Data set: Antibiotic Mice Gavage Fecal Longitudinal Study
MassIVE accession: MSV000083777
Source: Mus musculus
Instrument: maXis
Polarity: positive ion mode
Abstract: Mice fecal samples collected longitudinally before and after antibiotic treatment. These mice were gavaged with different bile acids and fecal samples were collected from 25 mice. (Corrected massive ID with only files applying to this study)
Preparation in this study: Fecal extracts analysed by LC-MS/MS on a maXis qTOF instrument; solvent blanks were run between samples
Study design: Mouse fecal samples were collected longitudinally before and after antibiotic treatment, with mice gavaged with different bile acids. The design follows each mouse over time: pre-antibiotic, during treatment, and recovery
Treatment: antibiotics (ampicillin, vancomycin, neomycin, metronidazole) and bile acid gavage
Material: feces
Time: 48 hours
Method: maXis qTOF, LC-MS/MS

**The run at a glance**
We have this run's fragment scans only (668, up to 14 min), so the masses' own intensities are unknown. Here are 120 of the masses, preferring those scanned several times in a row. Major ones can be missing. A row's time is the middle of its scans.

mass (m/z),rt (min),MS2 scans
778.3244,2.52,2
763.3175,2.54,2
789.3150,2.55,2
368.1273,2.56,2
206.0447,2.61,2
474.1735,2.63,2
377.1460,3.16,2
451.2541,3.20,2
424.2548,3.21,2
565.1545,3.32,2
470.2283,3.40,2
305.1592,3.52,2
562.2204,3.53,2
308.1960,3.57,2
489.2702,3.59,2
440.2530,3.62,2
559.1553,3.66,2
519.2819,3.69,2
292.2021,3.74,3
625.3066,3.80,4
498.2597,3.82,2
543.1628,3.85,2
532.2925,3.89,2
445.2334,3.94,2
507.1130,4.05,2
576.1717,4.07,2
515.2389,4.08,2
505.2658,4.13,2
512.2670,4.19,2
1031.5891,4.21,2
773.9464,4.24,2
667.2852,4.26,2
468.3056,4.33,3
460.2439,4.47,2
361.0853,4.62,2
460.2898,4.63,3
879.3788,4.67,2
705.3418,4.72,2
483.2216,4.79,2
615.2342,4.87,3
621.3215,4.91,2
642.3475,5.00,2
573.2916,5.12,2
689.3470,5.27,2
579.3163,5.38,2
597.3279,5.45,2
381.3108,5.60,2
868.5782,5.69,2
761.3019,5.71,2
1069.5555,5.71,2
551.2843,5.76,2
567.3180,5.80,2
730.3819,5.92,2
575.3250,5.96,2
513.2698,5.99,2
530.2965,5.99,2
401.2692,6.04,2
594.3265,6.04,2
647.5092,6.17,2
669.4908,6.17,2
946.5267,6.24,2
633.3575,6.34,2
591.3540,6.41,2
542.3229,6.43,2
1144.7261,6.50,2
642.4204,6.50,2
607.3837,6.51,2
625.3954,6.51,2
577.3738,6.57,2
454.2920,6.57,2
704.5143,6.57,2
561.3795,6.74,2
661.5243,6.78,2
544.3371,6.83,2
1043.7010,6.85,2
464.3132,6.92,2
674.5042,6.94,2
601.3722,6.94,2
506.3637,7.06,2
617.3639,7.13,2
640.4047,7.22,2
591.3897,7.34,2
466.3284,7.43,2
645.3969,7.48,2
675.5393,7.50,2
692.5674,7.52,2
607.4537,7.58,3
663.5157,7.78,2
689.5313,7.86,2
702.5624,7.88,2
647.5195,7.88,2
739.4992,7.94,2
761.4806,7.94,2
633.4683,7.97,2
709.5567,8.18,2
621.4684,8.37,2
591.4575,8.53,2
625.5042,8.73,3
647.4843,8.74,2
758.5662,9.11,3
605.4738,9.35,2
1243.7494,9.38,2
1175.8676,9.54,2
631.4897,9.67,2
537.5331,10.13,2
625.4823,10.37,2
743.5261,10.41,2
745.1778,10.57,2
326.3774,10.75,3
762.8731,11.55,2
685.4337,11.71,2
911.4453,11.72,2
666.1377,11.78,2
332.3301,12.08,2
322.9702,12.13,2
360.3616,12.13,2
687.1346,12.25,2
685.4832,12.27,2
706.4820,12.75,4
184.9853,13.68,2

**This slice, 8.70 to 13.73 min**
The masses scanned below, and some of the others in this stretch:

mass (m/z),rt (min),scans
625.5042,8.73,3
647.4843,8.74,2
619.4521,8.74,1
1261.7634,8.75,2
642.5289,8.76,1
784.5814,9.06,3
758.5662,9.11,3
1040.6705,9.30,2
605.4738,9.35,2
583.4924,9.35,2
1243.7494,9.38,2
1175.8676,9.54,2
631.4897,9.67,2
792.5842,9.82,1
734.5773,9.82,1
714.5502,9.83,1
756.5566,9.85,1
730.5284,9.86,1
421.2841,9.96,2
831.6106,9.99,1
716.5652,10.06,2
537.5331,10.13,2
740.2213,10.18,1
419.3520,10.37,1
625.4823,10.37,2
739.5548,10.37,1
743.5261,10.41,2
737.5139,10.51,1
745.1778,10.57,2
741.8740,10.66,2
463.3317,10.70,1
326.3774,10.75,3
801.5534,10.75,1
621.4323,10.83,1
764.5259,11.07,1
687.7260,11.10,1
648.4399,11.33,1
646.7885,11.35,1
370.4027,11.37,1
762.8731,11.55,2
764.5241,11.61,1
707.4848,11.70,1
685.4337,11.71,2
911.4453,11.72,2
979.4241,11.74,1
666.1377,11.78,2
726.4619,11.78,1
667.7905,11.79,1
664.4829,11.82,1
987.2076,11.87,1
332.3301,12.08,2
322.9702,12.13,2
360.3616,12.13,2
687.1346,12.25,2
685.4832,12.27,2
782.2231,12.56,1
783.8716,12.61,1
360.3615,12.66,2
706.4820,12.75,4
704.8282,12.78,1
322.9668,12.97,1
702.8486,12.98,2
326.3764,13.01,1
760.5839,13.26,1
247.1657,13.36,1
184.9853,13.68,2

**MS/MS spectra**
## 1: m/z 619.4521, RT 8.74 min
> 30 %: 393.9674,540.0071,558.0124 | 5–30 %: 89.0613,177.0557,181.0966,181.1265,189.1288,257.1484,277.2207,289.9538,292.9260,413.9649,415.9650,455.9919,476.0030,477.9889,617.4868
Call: Unassigned.

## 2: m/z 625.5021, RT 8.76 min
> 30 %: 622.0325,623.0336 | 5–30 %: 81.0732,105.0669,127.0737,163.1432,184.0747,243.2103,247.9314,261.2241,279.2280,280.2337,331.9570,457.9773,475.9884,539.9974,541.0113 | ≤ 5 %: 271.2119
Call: Tentative composition C37H69O7+. Another ion of the same compound would help confirm this. Much of the strong signal is not assigned to this ion.

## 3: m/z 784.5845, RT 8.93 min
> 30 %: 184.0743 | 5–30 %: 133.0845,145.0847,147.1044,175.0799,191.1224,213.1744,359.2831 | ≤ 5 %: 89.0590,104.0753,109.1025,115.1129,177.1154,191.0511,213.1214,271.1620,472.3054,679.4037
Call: Ion C44H83NO8P+, likely [M+H]+ of C44H82NO8P; structure open. Class: Glycerophospholipids.
Annotated peaks: 147.1044 = C10H13N+•; 145.0847 = C7H13O3+

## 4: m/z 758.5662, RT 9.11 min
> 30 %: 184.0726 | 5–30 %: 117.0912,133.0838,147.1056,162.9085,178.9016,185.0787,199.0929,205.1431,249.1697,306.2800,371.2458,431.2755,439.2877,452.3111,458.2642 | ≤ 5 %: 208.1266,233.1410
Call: PC 34:2, C42H80NO8P, [M+H]+; phosphatidylcholine by its class-specific fragments.
Annotated peaks: 458.2642 = C23H41NO6P+; 452.3111 = C22H47NO6P+; 431.2755 = C19H44O8P+; 249.1697 = C12H25O5+; 205.1431 = C10H21O4+; 184.0726 = C5H15NO4P+; 117.0912 = C6H13O2+

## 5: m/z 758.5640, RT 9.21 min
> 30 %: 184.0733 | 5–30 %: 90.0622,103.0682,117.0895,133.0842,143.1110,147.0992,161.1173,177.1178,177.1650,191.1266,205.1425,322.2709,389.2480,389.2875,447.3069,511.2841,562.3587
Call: Ion C42H81NO8P+, likely [M+H]+ of C42H80NO8P; structure open. Class: Glycerophospholipids. This scan alone may not settle the call.
Annotated peaks: 389.2480 = C27H33O2+; 205.1425 = C10H21O4+; 191.1266 = C9H19O4+; 184.0733 = C5H15NO4P+; 161.1173 = C8H17O3+

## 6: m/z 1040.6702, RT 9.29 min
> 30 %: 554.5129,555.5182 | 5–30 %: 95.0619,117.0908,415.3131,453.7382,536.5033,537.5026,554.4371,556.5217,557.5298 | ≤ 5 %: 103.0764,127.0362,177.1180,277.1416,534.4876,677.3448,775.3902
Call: Tentative composition C52H98NO19+. Much of the strong signal is not assigned to this ion.

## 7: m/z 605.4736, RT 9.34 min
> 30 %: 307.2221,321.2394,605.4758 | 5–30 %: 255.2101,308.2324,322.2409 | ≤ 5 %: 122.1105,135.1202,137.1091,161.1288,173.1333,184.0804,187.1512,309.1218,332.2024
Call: Tentative composition C35H66NaO6+. This scan alone may not settle the call.
Annotated peaks: 605.4758 = precursor; 321.2394 = C18H34NaO3+; 307.2221 = C17H32NaO3+; 255.2101 = C19H27+

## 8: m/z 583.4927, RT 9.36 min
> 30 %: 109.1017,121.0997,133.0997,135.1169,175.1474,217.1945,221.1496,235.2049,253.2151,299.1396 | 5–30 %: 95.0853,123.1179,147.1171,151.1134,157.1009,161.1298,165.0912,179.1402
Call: Tentative composition C35H67O6+. Another ion of the same compound would help confirm this.
Annotated peaks: 253.2151 = C16H29O2+; 235.2049 = C16H27O+; 217.1945 = C16H25+; 175.1474 = C13H19+; 165.0912 = C10H13O2+; 157.1009 = C12H13+; 147.1171 = C11H15+; 135.1169 = C10H15+; 133.0997 = C10H13+; 109.1017 = C8H13+; 95.0853 = C7H11+

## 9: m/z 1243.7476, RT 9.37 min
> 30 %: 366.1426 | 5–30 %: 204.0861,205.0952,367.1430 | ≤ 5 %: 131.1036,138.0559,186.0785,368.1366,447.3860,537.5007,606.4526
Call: Tentative composition C60H111N2O24+. This scan alone may not settle the call.
Candidates for C60H110N2O24 [M+H]+, with the chance of each: 0.11 GA1 t18:0/16:1, CCCCCCCCCC=CCCCCC(=O)NC(COC1OC(CO)C(OC2OC(CO)C(OC3OC(CO)C(O)C(OC4OC(CO)C(O)C(O)C4O)C3NC(C)=O)C(O)C2O)C(O)C1O)C(O)C(O)CCCCCCCCCCCCCC; 0.07 Gb4Cer t18:0/16:1, CCCCCCC=CCCCCCCCC(=O)NC(COC1OC(CO)C(OC2OC(CO)C(OC3OC(CO)C(O)C(OC4OC(CO)C(O)C(O)C4NC(C)=O)C3O)C(O)C2O)C(O)C1O)C(O)C(O)CCCCCCCCCCCCCC; 0.03 iGb4Cer t18:0/16:1, CCCCCCC=CCCCCCCCC(=O)NC(COC1OC(CO)C(OC2OC(CO)C(O)C(OC3OC(CO)C(O)C(OC4OC(CO)C(O)C(O)C4NC(C)=O)C3O)C2O)C(O)C1O)C(O)C(O)CCCCCCCCCCCCCC; 0.79 something else
Annotated peaks: 366.1426 = C17H22N2O7+•; 204.0861 = C8H14NO5+

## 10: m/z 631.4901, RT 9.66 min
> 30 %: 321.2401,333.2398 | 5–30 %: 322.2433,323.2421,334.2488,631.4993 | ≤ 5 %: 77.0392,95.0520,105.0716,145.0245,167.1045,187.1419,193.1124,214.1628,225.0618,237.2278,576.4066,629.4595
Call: Ion C37H68NaO6+, likely [M+Na]+ of C37H68O6; structure open. Class: Fatty Acyls.
Candidates for C37H68O6 [M+Na]+, with the chance of each: 0.35 CCCCCCC(O)CC=CCCCCCCCC(=O)OCOC(=O)CCCCCCCC=CCC(O)CCCCCC; 0.06 CCCCCC=CCC(O)CCCCCCCCC(=O)OCOC(=O)CCCCCCCCC(O)CC=CCCCCC; 0.59 something else
Annotated peaks: 334.2488 = C21H34O3+•

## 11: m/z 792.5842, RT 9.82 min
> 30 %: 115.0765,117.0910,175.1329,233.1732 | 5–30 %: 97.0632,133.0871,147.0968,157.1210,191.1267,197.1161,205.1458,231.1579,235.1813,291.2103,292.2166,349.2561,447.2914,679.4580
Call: Small ions: 117.0910 C6H13O2+.

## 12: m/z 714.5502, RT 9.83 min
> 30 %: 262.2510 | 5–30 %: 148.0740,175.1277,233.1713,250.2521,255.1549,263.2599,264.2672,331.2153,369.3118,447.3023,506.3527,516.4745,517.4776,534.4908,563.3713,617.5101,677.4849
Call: Likely the lipid HexCer 34:2;O3 (C40H75NO9, [M+H]+).
Annotated peaks: 617.5101 = C39H69O5+; 516.4745 = C34H62NO2+; 264.2672 = C18H34N+; 262.2510 = C18H32N+; 250.2521 = C17H32N+

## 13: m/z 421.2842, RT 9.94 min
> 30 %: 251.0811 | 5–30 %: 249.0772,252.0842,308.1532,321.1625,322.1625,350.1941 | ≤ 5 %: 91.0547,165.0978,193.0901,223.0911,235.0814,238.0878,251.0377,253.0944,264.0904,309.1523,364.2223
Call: Ion C27H37N2O2+, likely [M+H]+ of C27H36N2O2; structure open. This scan alone may not settle the call.
Candidates for C27H36N2O2 [M+H]+, with the chance of each: 0.09 1-(2-ethylhexylamino)-4-(pentylamino)anthracene-9,10-dione, CCCCCNc1ccc(NCC(CC)CCCC)c2c1C(=O)c1ccccc1C2=O; 0.07 CCCCCCCCNc1ccc(NCCCCC)c2c1C(=O)c1ccccc1C2=O (in silico); 0.84 something else
Annotated peaks: 251.0811 = C15H11N2O2+

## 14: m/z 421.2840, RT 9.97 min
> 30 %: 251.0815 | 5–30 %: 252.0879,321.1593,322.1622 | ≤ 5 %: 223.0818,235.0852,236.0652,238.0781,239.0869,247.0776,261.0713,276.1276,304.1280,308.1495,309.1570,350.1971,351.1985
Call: Ion C27H37N2O2+, likely [M+H]+ of C27H36N2O2; structure open. Class: Anthracenes.
Candidates for C27H36N2O2 [M+H]+, with the chance of each: 0.10 1-(2-ethylhexylamino)-4-(pentylamino)anthracene-9,10-dione, CCCCCNc1ccc(NCC(CC)CCCC)c2c1C(=O)c1ccccc1C2=O; 0.09 CCCCCCCCNc1ccc(NCCCCC)c2c1C(=O)c1ccccc1C2=O (in silico); 0.09 CCCCC(CC)CNc1ccc(NCCC(C)C)c2c1C(=O)c1ccccc1C2=O; 0.72 something else
Annotated peaks: 321.1593 = C20H21N2O2+; 252.0879 = C15H12N2O2+•; 251.0815 = C15H11N2O2+

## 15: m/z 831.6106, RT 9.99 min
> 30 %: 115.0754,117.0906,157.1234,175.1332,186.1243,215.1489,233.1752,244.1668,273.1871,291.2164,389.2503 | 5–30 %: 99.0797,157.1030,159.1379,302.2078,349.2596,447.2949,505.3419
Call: Small ions: 159.1379 C9H19O2+, 117.0906 C6H13O2+, 115.0754 C6H11O2+.

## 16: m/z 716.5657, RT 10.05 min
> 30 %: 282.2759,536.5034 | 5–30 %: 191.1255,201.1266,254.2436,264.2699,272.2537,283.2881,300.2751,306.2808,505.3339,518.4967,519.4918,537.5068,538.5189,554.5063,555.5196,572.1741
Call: Ion C40H78NO9+, likely [M+H]+ of C40H77NO9; structure open. Class: Sphingolipids.
Annotated peaks: 554.5063 = C38H66O2+•; 538.5189 = C34H68NO3+; 536.5034 = C34H66NO3+; 519.4918 = C38H63+; 505.3339 = C26H49O9+; 201.1266 = C14H17O+

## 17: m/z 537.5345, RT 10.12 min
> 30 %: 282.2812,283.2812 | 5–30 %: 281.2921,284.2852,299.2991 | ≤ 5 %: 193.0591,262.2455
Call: The ion is C34H69N2O2+. This scan alone may not settle the call.

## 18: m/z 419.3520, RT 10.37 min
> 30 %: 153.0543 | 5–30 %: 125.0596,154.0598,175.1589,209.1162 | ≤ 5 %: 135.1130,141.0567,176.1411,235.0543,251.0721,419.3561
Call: The ion is C27H47O3+. This scan alone may not settle the call.
Candidates for C27H46O3 [M+H]+, with the chance of each: 0.16 methyl 4-nonadecoxybenzoate, CCCCCCCCCCCCCCCCCCCOc1ccc(C(=O)OC)cc1; 0.84 something else
Annotated peaks: 209.1162 = C12H17O3+; 153.0543 = C8H9O3+; 125.0596 = C7H9O2+

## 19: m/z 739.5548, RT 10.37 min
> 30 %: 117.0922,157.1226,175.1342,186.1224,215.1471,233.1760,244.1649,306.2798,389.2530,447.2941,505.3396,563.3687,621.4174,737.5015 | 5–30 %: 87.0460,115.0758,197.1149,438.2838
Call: Small ions: 115.0758 C6H11O2+.

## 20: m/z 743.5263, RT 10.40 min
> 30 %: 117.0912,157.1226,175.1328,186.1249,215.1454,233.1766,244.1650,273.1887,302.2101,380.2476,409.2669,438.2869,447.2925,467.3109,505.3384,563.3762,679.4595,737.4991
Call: Small ions: 117.0912 C6H13O2+.

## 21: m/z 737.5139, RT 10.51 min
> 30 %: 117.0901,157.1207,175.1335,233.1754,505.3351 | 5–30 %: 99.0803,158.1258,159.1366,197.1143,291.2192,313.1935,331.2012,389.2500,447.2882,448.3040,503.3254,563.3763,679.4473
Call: Small ions: 99.0803 C6H11O+.

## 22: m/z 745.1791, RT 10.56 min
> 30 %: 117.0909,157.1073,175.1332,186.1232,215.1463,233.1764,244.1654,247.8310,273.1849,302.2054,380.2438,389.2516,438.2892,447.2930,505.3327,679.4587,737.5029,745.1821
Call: Small ions: 157.1073 C6H13N4O+, 117.0909 C6H13O2+.

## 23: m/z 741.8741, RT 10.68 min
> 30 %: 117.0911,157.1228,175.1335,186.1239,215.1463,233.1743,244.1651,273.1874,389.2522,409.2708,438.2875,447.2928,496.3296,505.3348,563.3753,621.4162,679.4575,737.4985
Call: Small ions: 117.0911 C6H13O2+.

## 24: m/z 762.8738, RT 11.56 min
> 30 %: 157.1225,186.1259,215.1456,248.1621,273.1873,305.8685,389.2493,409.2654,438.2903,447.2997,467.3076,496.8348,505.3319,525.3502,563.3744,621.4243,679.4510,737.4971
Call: Small ions: 157.1225 C9H17O2+.

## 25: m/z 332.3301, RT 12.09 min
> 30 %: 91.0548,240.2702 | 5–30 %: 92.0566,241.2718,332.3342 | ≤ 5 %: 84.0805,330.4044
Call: Likely Benzyl-dimethyl-tetradecylammonium, CCCCCCCCCCCCCC[N+](C)(C)Cc1ccccc1 or a close isomer (C23H42N, [M]+). Class: Benzene and substituted derivatives. This scan alone may not settle the call.
Annotated peaks: 91.0548 = C7H7+

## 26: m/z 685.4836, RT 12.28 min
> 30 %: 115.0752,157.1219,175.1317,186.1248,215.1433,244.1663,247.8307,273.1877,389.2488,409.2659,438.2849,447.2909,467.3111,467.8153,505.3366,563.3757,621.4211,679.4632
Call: Small ions: 157.1219 C9H17O2+, 115.0752 C6H11O2+.

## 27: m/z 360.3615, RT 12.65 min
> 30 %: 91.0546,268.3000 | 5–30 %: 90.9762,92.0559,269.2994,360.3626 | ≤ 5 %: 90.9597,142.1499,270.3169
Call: Cetalkonium, CCCCCCCCCCCCCCCC[N+](C)(C)Cc1ccccc1 or a close isomer (C25H46N, [M]+). Class: Benzene and substituted derivatives.
Annotated peaks: 360.3626 = precursor; 268.3000 = C18H38N+ (loss of C7H8); 91.0546 = C7H7+

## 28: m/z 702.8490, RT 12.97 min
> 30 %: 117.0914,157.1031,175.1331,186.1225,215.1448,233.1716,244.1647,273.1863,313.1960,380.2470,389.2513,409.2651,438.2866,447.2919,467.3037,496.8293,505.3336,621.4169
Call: Small ions: 117.0914 C6H13O2+.

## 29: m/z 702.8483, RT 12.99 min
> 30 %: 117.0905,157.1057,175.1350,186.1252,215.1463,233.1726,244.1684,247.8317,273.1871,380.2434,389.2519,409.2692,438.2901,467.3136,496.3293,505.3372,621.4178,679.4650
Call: Small ions: 117.0905 C6H13O2+.

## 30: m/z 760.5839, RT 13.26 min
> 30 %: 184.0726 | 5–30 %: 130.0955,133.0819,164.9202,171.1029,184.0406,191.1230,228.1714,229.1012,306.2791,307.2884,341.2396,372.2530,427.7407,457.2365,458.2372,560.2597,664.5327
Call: Fragments are those of a phosphatidylcholine. Mass fits PC 34:1, C42H82NO8P, as [M+H]+.
Annotated peaks: 372.2530 = C23H34NO3+; 306.2791 = C20H36NO+; 229.1012 = C18H13+; 184.0726 = C5H15NO4P+

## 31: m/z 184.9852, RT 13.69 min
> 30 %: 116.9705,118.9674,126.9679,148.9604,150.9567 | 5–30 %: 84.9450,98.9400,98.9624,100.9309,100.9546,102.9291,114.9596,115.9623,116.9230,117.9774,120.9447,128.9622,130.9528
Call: Likely inorganic or metal-containing ion.

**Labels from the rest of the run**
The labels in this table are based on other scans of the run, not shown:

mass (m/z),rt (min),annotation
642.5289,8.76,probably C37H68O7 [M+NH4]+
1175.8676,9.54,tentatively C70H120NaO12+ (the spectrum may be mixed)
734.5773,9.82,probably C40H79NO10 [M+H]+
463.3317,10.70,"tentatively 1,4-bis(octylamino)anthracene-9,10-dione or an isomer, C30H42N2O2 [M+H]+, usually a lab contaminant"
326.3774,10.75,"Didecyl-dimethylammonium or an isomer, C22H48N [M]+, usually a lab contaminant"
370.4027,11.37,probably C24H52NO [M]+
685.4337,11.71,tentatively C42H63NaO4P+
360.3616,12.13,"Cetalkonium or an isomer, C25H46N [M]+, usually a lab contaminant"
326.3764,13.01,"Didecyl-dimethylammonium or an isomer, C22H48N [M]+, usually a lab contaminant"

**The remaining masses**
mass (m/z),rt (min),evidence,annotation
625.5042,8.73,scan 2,tentatively C37H69O7+ (the spectrum may be mixed)
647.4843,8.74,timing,probably [M+Na]+ of the molecule that gives 642.5289 (C37H68O7)
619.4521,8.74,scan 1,unassigned
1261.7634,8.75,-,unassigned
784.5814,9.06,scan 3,probably C44H82NO8P [M+H]+
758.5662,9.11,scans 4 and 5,"PC 34:2, C42H80NO8P [M+H]+"
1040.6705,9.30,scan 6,tentatively C52H98NO19+ (the spectrum may be mixed)
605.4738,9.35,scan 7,tentatively C35H66NaO6+
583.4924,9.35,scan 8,tentatively C35H67O6+
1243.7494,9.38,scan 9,tentatively C60H111N2O24+
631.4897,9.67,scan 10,probably C37H68O6 [M+Na]+
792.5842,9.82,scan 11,unassigned
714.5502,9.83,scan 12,"likely HexCer 34:2;O3, C40H75NO9 [M+H]+"
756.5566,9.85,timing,probably [M+Na]+ of the molecule that gives 734.5773 (C40H79NO10)
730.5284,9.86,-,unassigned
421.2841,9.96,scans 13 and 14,probably C27H36N2O2 [M+H]+
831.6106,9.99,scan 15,unassigned
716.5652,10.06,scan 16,probably C40H77NO9 [M+H]+
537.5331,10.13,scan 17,probably C34H69N2O2+
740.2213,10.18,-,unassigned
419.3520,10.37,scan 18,probably C27H47O3+
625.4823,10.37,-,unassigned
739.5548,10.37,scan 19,unassigned
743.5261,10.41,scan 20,unassigned
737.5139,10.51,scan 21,unassigned
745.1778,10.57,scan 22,unassigned
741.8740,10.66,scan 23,unassigned
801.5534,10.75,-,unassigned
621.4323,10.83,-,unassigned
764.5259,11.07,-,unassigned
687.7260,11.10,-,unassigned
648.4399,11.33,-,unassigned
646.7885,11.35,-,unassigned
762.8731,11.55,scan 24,unassigned
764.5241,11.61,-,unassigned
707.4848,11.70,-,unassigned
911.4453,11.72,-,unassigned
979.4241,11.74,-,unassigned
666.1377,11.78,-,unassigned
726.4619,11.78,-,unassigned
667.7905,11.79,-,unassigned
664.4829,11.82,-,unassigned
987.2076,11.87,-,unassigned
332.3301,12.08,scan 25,"likely Benzyl-dimethyl-tetradecylammonium or an isomer, C23H42N [M]+, usually a lab contaminant"
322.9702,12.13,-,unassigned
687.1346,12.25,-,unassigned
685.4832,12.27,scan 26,unassigned
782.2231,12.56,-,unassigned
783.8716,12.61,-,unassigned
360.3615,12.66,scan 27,"Cetalkonium or an isomer, C25H46N [M]+, usually a lab contaminant"
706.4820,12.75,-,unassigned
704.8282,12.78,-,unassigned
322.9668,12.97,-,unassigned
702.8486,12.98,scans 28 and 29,unassigned
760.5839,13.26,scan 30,"PC 34:1, C42H82NO8P [M+H]+"
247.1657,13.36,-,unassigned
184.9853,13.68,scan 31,probably an inorganic or metal-containing ion

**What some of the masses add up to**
- At 8.76 min, 2 masses probably come from one molecule, C37H68O7: 642.5289 [M+NH4]+ and 647.4843 [M+Na]+.
- At 9.82 min, 2 masses probably come from one molecule, C40H79NO10: 734.5773 [M+H]+ and 756.5566 [M+Na]+.